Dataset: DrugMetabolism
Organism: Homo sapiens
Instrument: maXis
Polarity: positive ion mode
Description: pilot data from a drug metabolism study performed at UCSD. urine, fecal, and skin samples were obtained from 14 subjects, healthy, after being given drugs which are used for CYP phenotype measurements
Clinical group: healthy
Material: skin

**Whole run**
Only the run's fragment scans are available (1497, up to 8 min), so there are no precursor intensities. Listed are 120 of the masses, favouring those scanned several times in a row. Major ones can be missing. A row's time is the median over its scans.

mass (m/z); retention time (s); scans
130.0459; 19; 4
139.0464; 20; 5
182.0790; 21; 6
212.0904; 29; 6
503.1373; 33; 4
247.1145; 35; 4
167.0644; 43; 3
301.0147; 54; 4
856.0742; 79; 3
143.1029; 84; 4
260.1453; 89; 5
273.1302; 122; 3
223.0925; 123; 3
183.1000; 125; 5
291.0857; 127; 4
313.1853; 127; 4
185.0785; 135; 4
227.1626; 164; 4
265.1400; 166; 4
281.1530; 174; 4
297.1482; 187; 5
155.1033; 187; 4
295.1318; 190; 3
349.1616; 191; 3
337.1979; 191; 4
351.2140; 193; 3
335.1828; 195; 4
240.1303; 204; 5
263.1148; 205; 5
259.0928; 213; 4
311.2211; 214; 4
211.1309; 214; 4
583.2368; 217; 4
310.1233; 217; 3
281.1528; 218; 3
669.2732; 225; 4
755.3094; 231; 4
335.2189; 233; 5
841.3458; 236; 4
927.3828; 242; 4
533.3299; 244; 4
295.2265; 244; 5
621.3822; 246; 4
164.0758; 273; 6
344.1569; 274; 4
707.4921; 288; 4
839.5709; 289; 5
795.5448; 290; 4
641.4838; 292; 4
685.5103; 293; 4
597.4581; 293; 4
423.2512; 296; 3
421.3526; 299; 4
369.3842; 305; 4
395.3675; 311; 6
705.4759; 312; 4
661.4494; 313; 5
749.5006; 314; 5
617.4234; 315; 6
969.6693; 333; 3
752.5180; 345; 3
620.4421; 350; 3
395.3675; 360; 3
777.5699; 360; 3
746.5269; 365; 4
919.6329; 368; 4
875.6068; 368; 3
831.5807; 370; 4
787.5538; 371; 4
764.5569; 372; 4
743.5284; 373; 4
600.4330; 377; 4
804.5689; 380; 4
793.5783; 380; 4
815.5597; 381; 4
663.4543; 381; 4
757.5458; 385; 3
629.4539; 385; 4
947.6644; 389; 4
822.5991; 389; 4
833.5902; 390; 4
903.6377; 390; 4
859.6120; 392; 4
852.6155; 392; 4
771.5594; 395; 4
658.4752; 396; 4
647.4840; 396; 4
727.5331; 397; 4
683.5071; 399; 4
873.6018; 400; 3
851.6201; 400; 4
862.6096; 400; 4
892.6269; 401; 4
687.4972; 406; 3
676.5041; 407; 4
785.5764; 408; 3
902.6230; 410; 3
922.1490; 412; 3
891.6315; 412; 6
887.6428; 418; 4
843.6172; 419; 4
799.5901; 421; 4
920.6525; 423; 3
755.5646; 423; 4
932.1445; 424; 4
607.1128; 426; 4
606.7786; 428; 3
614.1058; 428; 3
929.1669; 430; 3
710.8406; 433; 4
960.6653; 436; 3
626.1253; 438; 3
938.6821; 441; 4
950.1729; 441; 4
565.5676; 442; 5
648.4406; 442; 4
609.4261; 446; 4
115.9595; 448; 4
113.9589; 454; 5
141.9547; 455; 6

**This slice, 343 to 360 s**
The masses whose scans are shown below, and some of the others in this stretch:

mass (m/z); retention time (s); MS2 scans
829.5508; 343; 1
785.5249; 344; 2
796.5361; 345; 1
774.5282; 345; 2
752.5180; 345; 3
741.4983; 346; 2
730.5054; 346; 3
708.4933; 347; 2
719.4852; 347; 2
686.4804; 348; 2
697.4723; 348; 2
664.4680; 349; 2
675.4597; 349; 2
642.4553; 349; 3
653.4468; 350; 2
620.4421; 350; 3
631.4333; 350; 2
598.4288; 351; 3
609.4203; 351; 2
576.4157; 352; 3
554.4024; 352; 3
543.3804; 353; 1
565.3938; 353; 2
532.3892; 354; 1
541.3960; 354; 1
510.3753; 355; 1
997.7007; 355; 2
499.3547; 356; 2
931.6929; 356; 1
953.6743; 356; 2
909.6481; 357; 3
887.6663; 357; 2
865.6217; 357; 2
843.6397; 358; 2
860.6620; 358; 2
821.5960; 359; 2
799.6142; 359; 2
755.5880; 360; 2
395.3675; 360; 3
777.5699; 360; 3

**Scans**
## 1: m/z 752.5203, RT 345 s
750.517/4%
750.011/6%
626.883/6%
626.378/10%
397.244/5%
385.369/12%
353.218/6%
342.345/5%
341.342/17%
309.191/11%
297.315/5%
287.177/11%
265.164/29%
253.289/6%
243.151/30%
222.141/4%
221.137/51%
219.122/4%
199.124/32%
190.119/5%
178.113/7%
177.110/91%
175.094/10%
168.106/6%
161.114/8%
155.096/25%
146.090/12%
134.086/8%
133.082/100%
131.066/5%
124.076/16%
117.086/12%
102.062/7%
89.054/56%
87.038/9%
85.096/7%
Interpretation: Tentative composition C40H76NNaO8P+. Another ion of the same compound would help confirm this.
Peak assignments:
124.076 C7H10NO+
175.094 C8H15O4+
190.119 C10H17NNaO+
219.122 C10H19O5+
253.289 C18H37+
297.315 C20H41O+
341.342 C22H45O2+
397.244 C20H39NaO4P+
626.378 C31H58NNaO8P+ (C9H18 lost)

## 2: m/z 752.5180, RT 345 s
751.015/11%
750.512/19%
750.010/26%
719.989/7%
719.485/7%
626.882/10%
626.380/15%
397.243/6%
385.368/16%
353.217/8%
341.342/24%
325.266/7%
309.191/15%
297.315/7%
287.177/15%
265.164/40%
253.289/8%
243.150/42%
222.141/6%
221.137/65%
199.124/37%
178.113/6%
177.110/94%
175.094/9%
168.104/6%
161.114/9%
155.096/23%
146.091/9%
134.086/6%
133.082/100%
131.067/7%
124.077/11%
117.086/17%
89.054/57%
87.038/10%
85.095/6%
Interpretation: Tentative composition C40H76NNaO8P+. Another ion of the same compound would help confirm this.
Peak assignments:
175.094 C8H15O4+
253.289 C18H37+
297.315 C20H41O+
341.342 C22H45O2+
397.243 C20H39NaO4P+
626.380 C31H58NNaO8P+ (C9H18 lost)

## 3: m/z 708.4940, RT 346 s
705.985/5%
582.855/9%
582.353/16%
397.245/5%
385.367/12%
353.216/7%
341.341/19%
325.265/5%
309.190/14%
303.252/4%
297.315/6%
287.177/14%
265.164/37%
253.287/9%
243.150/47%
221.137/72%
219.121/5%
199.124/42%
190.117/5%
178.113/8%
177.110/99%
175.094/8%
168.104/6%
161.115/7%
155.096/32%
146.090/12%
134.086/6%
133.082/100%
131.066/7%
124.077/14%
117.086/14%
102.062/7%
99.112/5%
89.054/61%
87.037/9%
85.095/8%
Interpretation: Low-mass fragments fit 146.090 C5H12N3O2+, 124.077 C7H10NO+.

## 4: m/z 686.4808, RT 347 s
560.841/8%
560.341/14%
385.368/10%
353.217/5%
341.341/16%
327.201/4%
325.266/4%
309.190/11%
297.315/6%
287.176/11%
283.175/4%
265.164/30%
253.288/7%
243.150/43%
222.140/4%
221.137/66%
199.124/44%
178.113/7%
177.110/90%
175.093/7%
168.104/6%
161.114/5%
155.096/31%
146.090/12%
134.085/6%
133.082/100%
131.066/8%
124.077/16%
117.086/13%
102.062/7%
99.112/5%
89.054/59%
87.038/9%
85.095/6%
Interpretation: Low-mass fragments fit 146.090 C5H12N3O2+, 124.077 C7H10NO+.

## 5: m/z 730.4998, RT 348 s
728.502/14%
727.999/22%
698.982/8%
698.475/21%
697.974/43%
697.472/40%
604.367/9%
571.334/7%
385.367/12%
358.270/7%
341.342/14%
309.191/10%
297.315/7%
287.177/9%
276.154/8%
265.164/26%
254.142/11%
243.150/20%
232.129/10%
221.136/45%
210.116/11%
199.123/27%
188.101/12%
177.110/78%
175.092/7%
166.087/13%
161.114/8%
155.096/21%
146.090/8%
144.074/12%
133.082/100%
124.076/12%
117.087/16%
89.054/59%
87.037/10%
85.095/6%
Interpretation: Mass differences fit CH4O to 698.475. Low-mass fragments fit 146.090 C5H12N3O2+, 124.076 C7H10NO+.

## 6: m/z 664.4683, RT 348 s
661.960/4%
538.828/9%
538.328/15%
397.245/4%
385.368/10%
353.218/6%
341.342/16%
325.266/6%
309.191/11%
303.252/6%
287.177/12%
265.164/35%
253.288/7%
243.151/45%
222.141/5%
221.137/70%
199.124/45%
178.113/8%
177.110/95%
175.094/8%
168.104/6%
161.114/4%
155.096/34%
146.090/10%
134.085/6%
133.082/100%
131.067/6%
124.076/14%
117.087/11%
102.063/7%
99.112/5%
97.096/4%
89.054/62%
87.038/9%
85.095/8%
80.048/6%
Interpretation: Low-mass fragments fit 146.090 C5H12N3O2+, 124.076 C7H10NO+.

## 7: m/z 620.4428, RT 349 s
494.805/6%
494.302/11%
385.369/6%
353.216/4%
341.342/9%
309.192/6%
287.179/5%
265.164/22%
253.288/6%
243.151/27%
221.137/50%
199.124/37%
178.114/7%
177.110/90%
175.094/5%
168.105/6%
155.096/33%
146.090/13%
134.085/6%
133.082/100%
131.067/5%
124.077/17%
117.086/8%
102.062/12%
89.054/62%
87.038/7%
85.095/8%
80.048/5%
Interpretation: Low-mass fragments fit 146.090 C5H12N3O2+, 124.077 C7H10NO+.

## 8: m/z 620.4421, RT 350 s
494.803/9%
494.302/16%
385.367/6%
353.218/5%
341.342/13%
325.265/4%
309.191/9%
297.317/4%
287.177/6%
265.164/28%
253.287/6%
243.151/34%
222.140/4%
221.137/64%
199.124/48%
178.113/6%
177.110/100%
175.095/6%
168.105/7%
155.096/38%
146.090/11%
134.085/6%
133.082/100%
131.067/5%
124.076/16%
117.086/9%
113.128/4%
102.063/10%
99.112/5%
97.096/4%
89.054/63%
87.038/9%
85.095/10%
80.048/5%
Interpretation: Low-mass fragments fit 146.090 C5H12N3O2+, 124.076 C7H10NO+.

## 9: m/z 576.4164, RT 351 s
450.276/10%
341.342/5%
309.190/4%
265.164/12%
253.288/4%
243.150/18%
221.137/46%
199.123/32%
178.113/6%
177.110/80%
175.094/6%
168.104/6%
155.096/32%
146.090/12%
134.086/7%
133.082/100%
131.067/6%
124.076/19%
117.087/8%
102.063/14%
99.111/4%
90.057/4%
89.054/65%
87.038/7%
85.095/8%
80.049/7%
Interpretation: Low-mass fragments fit 146.090 C5H12N3O2+, 124.076 C7H10NO+.

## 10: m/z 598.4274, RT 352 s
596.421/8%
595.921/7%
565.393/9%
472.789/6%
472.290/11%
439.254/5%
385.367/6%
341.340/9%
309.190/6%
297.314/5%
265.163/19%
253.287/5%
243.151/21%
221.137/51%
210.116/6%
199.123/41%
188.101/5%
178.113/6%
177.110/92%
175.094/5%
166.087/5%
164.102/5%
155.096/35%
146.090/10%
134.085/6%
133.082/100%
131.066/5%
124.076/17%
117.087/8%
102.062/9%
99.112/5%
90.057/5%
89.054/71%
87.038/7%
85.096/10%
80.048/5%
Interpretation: Low-mass fragments fit 146.090 C5H12N3O2+, 124.076 C7H10NO+.

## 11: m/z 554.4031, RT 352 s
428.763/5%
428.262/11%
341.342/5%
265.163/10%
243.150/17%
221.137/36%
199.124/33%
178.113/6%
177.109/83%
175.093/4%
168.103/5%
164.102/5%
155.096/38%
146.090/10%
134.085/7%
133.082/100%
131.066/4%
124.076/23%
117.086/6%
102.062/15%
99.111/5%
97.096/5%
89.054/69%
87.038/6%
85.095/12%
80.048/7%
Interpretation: Low-mass fragments fit 146.090 C5H12N3O2+, 124.076 C7H10NO+.

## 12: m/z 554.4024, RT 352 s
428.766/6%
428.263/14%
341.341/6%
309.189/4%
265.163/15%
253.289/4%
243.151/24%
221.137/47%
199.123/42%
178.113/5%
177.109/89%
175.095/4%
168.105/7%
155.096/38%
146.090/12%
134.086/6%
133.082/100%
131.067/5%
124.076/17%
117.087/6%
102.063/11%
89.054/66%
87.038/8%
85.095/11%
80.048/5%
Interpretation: Low-mass fragments fit 146.090 C5H12N3O2+, 124.076 C7H10NO+.

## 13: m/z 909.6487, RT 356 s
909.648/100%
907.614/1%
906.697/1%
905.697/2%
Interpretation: Tentative composition C46H94NaO15+. Another ion of the same compound would help confirm this.

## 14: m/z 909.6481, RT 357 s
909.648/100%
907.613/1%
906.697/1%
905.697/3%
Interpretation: Tentative composition C46H94NaO15+. Another ion of the same compound would help confirm this.

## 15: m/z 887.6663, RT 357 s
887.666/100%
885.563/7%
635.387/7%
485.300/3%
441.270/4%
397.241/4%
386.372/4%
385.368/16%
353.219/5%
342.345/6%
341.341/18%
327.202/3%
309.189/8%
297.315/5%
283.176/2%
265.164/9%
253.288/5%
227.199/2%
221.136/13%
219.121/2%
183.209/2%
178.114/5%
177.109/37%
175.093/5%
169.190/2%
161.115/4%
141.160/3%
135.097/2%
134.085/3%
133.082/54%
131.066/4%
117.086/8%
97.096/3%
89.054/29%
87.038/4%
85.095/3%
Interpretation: Tentative composition C46H95O15+.

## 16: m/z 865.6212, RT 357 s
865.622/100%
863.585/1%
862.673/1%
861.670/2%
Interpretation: Tentative composition C44H90NaO14+. Another ion of the same compound would help confirm this.

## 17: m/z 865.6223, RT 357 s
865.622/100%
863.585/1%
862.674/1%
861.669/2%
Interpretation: Tentative composition C44H90NaO14+. Another ion of the same compound would help confirm this.

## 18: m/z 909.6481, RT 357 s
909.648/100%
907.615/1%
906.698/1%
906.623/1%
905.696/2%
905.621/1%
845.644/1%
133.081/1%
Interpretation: Tentative composition C46H94NaO15+. Another ion of the same compound would help confirm this.

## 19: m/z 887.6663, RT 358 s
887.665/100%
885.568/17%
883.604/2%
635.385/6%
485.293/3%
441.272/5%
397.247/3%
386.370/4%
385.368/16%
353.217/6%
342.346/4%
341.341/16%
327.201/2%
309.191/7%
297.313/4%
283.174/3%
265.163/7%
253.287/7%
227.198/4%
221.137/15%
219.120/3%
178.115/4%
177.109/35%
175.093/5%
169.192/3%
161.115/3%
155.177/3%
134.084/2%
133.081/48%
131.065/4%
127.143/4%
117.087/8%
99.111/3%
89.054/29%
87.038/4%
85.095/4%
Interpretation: Tentative composition C46H95O15+.

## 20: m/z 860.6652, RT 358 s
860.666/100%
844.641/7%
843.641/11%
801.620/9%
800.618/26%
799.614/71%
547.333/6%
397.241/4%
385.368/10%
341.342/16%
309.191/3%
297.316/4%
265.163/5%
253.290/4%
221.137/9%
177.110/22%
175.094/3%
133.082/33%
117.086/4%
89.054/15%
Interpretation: [M+NH4]+ of C44H90O14; a weak lead is CCCCCCCCCCCCCCCCCCOCCOCCOCCOCCOCCOCCOCCOCCOCCOCCOCCOCCOCCO or something close to it. Class: Organooxygen compounds.
Peak assignments:
175.094 C8H15O4+
177.110 C8H17O4+
221.137 C10H21O5+
253.290 C18H37+
265.163 C12H25O6+
297.316 C20H41O+
309.191 C14H29O7+
341.342 C22H45O2+
385.368 C24H49O3+
397.241 C18H37O9+
547.333 C24H51O13+
799.614 C42H87O13+ (C2H7NO lost)
843.641 C44H91O14+ (NH3 lost)
860.666 C44H94NO14+ (precursor)

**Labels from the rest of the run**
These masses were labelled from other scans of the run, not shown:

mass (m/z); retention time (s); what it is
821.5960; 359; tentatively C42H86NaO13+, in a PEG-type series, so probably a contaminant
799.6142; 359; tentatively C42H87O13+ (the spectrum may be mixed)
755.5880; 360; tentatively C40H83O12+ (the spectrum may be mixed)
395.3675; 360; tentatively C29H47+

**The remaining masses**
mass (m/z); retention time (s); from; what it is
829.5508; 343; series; probably an ethoxylated polymer, one of a series with steps of C2H4O
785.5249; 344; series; probably an ethoxylated polymer, one of a series with steps of C2H4O
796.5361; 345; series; probably an ethoxylated polymer, one of a series with steps of C2H4O
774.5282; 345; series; probably an ethoxylated polymer, one of a series with steps of C2H4O
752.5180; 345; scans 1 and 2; tentatively C40H76NNaO8P+, in a PEG-type series, so probably a contaminant
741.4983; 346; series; probably an ethoxylated polymer, one of a series with steps of C2H4O
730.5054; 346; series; probably an ethoxylated polymer, one of a series with steps of C2H4O
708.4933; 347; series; probably an ethoxylated polymer, one of a series with steps of C2H4O
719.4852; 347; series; probably an ethoxylated polymer, one of a series with steps of C2H4O
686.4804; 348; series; probably an ethoxylated polymer, one of a series with steps of C2H4O
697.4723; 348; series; probably an ethoxylated polymer, one of a series with steps of C2H4O
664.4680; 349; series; probably an ethoxylated polymer, one of a series with steps of C2H4O
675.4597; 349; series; probably an ethoxylated polymer, one of a series with steps of C2H4O
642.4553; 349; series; probably an ethoxylated polymer, one of a series with steps of C2H4O
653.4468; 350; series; probably an ethoxylated polymer, one of a series with steps of C2H4O
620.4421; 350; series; probably an ethoxylated polymer, one of a series with steps of C2H4O
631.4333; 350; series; probably an ethoxylated polymer, one of a series with steps of C2H4O
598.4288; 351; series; probably an ethoxylated polymer, one of a series with steps of C2H4O
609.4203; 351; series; probably an ethoxylated polymer, one of a series with steps of C2H4O
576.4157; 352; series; probably an ethoxylated polymer, one of a series with steps of C2H4O
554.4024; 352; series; probably an ethoxylated polymer, one of a series with steps of C2H4O
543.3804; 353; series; probably an ethoxylated polymer, one of a series with steps of C2H4O
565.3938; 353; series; probably an ethoxylated polymer, one of a series with steps of C2H4O
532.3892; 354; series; probably an ethoxylated polymer, one of a series with steps of C2H4O
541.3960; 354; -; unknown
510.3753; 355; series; probably an ethoxylated polymer, one of a series with steps of C2H4O
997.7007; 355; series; probably an ethoxylated polymer, one of a series with steps of C2H4O
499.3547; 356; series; probably an ethoxylated polymer, one of a series with steps of C2H4O
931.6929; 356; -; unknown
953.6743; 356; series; probably an ethoxylated polymer, one of a series with steps of C2H4O
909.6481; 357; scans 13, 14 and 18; tentatively C46H94NaO15+, in a PEG-type series, so probably a contaminant
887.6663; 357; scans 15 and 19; tentatively C46H95O15+
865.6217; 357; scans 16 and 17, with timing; probably [M+Na]+ of the molecule that gives 860.6620 (C44H90O14), usually a lab contaminant
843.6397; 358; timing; probably [M+H]+ of the molecule that gives 860.6620 (C44H90O14), usually a lab contaminant
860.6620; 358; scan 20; tentatively CCCCCCCCCCCCCCCCCCOCCOCCOCCOCCOCCOCCOCCOCCOCCOCCOCCOCCOCCO or an isomer, C44H90O14 [M+NH4]+, usually a lab contaminant
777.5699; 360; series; probably an ethoxylated polymer, one of a series with steps of C2H4O

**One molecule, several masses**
- At 358 s, 3 masses probably come from one molecule, tentatively CCCCCCCCCCCCCCCCCCOCCOCCOCCOCCOCCOCCOCCOCCOCCOCCOCCOCCOCCO or an isomer (C44H90O14), usually a lab contaminant: 860.6620 [M+NH4]+, 843.6397 [M+H]+ and 865.6217 [M+Na]+.